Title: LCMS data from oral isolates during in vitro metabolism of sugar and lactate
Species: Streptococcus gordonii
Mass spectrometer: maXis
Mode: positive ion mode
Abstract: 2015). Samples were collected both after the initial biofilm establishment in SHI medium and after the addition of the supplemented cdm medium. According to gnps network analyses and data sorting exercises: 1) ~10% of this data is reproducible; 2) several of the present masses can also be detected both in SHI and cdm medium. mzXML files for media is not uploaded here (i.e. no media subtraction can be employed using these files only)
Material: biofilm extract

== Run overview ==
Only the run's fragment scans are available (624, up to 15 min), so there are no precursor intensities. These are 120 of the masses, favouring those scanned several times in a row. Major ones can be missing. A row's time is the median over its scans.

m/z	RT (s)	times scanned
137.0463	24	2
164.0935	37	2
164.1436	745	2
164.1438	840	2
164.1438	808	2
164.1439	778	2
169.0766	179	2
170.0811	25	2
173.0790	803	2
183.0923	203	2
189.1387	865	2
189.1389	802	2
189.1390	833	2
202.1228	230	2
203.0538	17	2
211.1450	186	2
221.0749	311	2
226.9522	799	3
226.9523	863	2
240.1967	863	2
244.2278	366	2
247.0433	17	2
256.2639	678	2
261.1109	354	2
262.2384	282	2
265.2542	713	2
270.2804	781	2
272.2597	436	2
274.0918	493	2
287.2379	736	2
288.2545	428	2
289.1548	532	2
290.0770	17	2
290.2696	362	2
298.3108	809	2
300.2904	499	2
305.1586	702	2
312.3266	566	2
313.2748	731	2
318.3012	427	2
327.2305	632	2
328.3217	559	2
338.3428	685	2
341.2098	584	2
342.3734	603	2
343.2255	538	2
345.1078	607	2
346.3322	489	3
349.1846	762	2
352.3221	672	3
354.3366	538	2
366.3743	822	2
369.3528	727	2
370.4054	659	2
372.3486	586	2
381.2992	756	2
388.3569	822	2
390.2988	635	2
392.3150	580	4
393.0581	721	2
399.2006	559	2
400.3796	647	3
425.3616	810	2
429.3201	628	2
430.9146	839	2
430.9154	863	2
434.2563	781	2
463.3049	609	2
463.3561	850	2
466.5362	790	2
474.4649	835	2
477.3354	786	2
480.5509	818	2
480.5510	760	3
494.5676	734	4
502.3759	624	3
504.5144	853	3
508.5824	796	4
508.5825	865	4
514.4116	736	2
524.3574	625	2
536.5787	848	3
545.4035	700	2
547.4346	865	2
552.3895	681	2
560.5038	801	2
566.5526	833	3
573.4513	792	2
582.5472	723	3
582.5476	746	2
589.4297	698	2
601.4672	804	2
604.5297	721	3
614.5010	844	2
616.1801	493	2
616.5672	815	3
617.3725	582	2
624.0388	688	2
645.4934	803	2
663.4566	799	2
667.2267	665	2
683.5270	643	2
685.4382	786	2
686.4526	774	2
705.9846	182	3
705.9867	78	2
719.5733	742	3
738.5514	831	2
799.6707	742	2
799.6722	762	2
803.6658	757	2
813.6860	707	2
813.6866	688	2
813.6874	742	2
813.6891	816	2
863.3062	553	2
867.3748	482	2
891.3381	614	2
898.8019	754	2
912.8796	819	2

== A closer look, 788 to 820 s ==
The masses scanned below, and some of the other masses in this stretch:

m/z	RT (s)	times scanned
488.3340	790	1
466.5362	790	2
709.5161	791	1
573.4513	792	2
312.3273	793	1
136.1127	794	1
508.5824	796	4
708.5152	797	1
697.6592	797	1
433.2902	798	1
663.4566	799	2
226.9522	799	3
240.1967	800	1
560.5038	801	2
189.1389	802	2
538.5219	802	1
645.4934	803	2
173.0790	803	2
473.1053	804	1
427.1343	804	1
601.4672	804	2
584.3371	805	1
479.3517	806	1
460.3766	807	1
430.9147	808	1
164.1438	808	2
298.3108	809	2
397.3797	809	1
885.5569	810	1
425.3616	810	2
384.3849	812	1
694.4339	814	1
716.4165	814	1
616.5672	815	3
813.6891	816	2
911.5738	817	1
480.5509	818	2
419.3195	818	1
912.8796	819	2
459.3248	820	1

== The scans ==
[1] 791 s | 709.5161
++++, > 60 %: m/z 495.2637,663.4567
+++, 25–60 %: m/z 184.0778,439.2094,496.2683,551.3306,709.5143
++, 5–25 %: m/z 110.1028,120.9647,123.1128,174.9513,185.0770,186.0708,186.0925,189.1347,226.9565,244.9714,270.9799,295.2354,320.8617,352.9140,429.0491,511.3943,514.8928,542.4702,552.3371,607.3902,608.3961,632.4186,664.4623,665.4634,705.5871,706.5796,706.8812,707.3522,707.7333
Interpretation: Ion formula probably C39H75NaO7P+. This ion alone may not settle the call. Much of the strong signal is not assigned to this ion.

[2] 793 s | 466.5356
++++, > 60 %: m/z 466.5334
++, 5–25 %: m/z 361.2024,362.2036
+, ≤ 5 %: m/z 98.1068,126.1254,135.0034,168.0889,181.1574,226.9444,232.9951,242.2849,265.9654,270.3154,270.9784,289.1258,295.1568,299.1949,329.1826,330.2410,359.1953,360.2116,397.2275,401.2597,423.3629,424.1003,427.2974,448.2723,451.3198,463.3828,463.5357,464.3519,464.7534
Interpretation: Ion formula probably C32H68N+. A better scan would help confirm this.

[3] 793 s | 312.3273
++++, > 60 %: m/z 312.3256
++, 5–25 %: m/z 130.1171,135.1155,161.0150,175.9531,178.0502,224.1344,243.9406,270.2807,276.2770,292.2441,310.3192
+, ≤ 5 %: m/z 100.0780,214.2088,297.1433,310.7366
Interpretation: Ion formula probably C20H42NO+. A better scan would help confirm this.

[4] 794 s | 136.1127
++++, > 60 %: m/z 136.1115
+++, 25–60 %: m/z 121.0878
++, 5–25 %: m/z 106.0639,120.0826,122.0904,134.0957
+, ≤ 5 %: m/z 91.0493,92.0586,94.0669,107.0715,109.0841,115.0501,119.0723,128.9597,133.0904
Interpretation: The ion is C9H14N+. A better scan would help confirm this. Confidence 0.90.
Fragment ions: 106.0639 C7H8N+ (C2H6 lost); 136.1115 C9H14N+ (precursor)

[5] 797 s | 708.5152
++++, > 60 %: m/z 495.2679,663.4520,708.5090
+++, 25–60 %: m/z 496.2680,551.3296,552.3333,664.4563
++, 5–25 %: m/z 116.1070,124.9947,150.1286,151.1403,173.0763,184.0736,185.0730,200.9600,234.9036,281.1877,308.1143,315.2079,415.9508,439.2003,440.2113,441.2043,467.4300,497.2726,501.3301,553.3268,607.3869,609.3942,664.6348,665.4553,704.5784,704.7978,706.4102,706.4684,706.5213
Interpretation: Mass differences fit C2H7N to 663.4520. Fragments with one fitting formula: 150.1286 C10H16N+. No confident formula. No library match.

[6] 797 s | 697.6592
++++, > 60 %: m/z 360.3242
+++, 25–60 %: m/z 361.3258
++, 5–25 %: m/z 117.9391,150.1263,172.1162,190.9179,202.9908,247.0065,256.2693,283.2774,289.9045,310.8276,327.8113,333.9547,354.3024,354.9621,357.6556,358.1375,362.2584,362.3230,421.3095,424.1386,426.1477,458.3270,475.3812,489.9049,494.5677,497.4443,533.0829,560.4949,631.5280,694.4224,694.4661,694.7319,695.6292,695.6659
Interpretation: Ion formula probably C44H86N2NaO2+. This ion alone may not settle the call. Confidence 0.84.
Fragment ions: 494.5677 C34H72N+; 497.4443 C31H58N2NaO+

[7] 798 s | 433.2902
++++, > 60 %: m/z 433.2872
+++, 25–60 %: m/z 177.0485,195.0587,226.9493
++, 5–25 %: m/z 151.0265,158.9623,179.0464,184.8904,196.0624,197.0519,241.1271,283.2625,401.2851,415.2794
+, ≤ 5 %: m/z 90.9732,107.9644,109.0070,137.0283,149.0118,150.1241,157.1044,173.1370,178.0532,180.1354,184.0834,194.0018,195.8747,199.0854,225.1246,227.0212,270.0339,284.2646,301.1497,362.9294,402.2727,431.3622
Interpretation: C25H41N2O2S+; most likely C25H40N2O2S as [M+H]+. No structure assigned. Confidence 0.92. Likely class: Benzothiazoles. A better scan would help confirm this.
Fragment ions: 157.1044 C9H17S+; 173.1370 C10H21S+; 177.0485 C9H9N2S+; 195.0587 C9H11N2OS+; 199.0854 C12H11N2O+; 225.1246 C16H17O+; 241.1271 C13H21O2S+; 283.2625 C18H35O2+; 415.2794 C25H39N2OS+ (H2O lost); 433.2872 C25H41N2O2S+ (precursor)
Chance of each structure for C25H40N2O2S [M+H]+: CCCCCCCCCCCCCCCC(=O)OCCNc1nc2ccccc2s1 (in silico), p=11%; none of these, p=89%

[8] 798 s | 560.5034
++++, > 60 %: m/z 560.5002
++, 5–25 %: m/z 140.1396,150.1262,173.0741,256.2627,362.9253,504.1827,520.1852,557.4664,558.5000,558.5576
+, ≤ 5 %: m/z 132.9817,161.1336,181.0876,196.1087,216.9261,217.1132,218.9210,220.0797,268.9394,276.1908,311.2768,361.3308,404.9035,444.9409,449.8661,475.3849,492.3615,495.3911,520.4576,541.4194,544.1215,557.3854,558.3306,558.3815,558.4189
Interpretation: The ion is C34H67NNaO3+. This ion alone may not settle the call.

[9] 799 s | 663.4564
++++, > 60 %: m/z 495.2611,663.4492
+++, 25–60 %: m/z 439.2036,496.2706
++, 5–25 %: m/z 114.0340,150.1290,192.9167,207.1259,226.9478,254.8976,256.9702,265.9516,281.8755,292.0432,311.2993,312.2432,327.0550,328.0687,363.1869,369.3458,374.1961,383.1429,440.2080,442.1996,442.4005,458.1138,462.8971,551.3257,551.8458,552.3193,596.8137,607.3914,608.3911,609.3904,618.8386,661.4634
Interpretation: The ion is C42H64O4P+.

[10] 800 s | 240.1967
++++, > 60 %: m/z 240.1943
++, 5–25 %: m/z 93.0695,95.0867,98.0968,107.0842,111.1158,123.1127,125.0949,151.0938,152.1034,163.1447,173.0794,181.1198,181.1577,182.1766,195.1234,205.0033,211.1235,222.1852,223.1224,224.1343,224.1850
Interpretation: Ion formula probably C14H26NO2+. Confidence 0.68.
Fragment ions: 93.0695 C7H9+; 95.0867 C7H11+; 98.0968 C6H12N+; 107.0842 C8H11+; 111.1158 C8H15+; 125.0949 C8H13O+; 181.1198 C11H17O2+ (C3H9N lost); 181.1577 C12H21O+ (C2H5NO lost); 222.1852 C14H24NO+ (H2O lost); 240.1943 C14H26NO2+ (precursor)
Chance of each structure for C14H25NO2 [M+H]+: 1-methyl-2-morpholin-4-yl-4-prop-1-en-2-ylcyclohexan-1-ol, C=C(C)C1CCC(C)(O)C(N2CCOCC2)C1, p=17%; 4-(2-ethyl-2-methylcyclopentyl)-N-(2-oxoethyl)butanamide, CCC1(C)CCCC1CCCC(=O)NCC=O, p=5%; none of these, p=78%

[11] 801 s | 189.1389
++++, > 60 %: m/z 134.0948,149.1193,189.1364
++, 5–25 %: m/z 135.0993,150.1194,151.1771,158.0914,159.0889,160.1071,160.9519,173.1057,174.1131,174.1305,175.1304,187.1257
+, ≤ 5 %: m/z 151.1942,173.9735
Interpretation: The ion is C12H17N2+. A better scan would help confirm this. Confidence 0.96.
Fragment ions: 134.0948 C9H12N+ (C3H5N lost); 173.1057 C11H13N2+ (CH4 lost); 189.1364 C12H17N2+ (precursor)

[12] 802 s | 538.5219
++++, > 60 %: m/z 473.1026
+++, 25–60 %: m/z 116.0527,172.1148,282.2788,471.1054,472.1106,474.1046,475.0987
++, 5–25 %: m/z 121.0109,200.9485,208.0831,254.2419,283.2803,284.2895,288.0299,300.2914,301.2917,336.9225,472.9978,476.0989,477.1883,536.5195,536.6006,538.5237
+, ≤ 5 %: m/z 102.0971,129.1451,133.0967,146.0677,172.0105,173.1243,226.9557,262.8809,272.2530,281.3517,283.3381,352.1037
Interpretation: C34H68NO3+; most likely C34H67NO3 as [M+H]+. No structure assigned. Much of the strong signal is not assigned to this ion.

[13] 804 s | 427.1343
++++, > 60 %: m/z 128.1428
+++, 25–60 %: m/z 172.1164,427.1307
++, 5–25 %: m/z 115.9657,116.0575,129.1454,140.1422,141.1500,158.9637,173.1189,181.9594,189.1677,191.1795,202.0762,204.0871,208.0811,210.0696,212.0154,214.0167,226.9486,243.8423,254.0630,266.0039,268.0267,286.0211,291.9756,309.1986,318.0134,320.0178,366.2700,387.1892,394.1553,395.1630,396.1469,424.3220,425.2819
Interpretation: Fragments with one fitting formula: 140.1422 C9H18N+, 128.1428 C8H18N+. No confident formula. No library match.

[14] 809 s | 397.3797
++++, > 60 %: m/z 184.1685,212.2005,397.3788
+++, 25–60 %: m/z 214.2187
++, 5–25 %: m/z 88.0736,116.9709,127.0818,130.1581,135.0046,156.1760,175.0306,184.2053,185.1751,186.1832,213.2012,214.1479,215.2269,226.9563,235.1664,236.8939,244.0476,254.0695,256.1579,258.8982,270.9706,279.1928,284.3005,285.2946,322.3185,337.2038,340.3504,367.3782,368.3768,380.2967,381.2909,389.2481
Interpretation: Fragments with one fitting formula: 156.1760 C10H22N+, 130.1581 C8H20N+, 88.0736 C4H10NO+. No confident formula. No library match.

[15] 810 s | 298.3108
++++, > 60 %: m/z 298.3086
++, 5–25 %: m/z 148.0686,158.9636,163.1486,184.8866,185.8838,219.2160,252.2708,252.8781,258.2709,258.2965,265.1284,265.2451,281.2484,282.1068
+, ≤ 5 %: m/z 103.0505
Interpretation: Ion formula probably C19H40NO+. A better scan would help confirm this.

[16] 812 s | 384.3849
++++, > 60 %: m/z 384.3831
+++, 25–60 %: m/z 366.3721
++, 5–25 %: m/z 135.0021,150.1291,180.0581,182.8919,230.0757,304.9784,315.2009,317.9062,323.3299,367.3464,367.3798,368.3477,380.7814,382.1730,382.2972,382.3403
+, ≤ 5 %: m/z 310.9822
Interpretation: Ion formula probably C24H50NO2+.

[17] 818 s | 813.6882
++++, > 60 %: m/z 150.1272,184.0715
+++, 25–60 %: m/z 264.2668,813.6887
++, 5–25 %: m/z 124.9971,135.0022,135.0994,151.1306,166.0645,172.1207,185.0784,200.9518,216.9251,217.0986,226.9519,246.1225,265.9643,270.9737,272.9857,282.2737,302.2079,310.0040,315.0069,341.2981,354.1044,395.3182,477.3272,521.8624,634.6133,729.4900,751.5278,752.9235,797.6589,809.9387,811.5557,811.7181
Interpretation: C47H94N2O6P+; most likely C47H93N2O6P as [M+H]+. No structure assigned. Confidence 0.74.
Fragment ions: 124.9971 C4HN2O3+; 135.0994 C6H15O3+; 150.1272 C10H16N+; 166.0645 C12H8N+; 184.0715 C5H15NO4P+; 246.1225 C11H21NO3P+; 264.2668 C18H34N+; 477.3272 C25H50O6P+; 634.6133 C41H80NO3+; 797.6589 C46H90N2O6P+ (CH4 lost); 813.6887 C47H94N2O6P+ (precursor)

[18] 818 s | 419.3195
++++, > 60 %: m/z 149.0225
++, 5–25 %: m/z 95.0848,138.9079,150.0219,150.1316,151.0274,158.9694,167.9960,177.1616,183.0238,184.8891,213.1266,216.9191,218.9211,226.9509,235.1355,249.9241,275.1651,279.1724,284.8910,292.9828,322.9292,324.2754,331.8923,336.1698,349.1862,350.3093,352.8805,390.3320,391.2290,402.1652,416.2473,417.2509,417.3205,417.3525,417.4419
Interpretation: Ion formula probably C26H43O4+. Much of the strong signal is not assigned to this ion.

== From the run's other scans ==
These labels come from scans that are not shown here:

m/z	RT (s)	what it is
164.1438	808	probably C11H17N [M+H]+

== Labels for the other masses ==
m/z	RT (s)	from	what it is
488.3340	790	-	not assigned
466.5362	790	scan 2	tentatively C32H68N+
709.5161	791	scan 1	tentatively C39H75NaO7P+ (the spectrum may be mixed)
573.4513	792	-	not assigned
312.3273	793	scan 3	tentatively C20H42NO+
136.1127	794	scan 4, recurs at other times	probably C9H14N+ (perhaps background, or a peak's tail)
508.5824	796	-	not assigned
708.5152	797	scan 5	not assigned
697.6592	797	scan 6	tentatively C44H86N2NaO2+
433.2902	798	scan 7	probably C25H40N2O2S [M+H]+
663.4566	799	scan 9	probably C42H64O4P+
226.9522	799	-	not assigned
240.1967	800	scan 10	tentatively C14H26NO2+
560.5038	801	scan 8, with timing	probably [M+Na]+ of the molecule that gives 538.5219 (C34H67NO3)
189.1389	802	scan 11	probably C12H17N2+
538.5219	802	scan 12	probably C34H67NO3 [M+H]+ (the spectrum may be mixed)
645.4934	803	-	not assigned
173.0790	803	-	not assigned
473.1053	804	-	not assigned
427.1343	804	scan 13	not assigned
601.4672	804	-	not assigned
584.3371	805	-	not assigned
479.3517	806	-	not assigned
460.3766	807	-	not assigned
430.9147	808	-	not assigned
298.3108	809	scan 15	tentatively C19H40NO+
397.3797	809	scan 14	not assigned
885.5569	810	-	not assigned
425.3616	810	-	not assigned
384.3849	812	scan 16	tentatively C24H50NO2+
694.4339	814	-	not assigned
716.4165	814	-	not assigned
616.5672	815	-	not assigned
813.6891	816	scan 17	probably C47H93N2O6P [M+H]+
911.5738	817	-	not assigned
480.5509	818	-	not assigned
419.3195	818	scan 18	tentatively C26H43O4+ (the spectrum may be mixed)
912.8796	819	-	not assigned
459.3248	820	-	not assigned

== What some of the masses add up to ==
- At 802 s, 2 masses probably come from one molecule, C34H67NO3: 538.5219 [M+H]+ and 560.5038 [M+Na]+.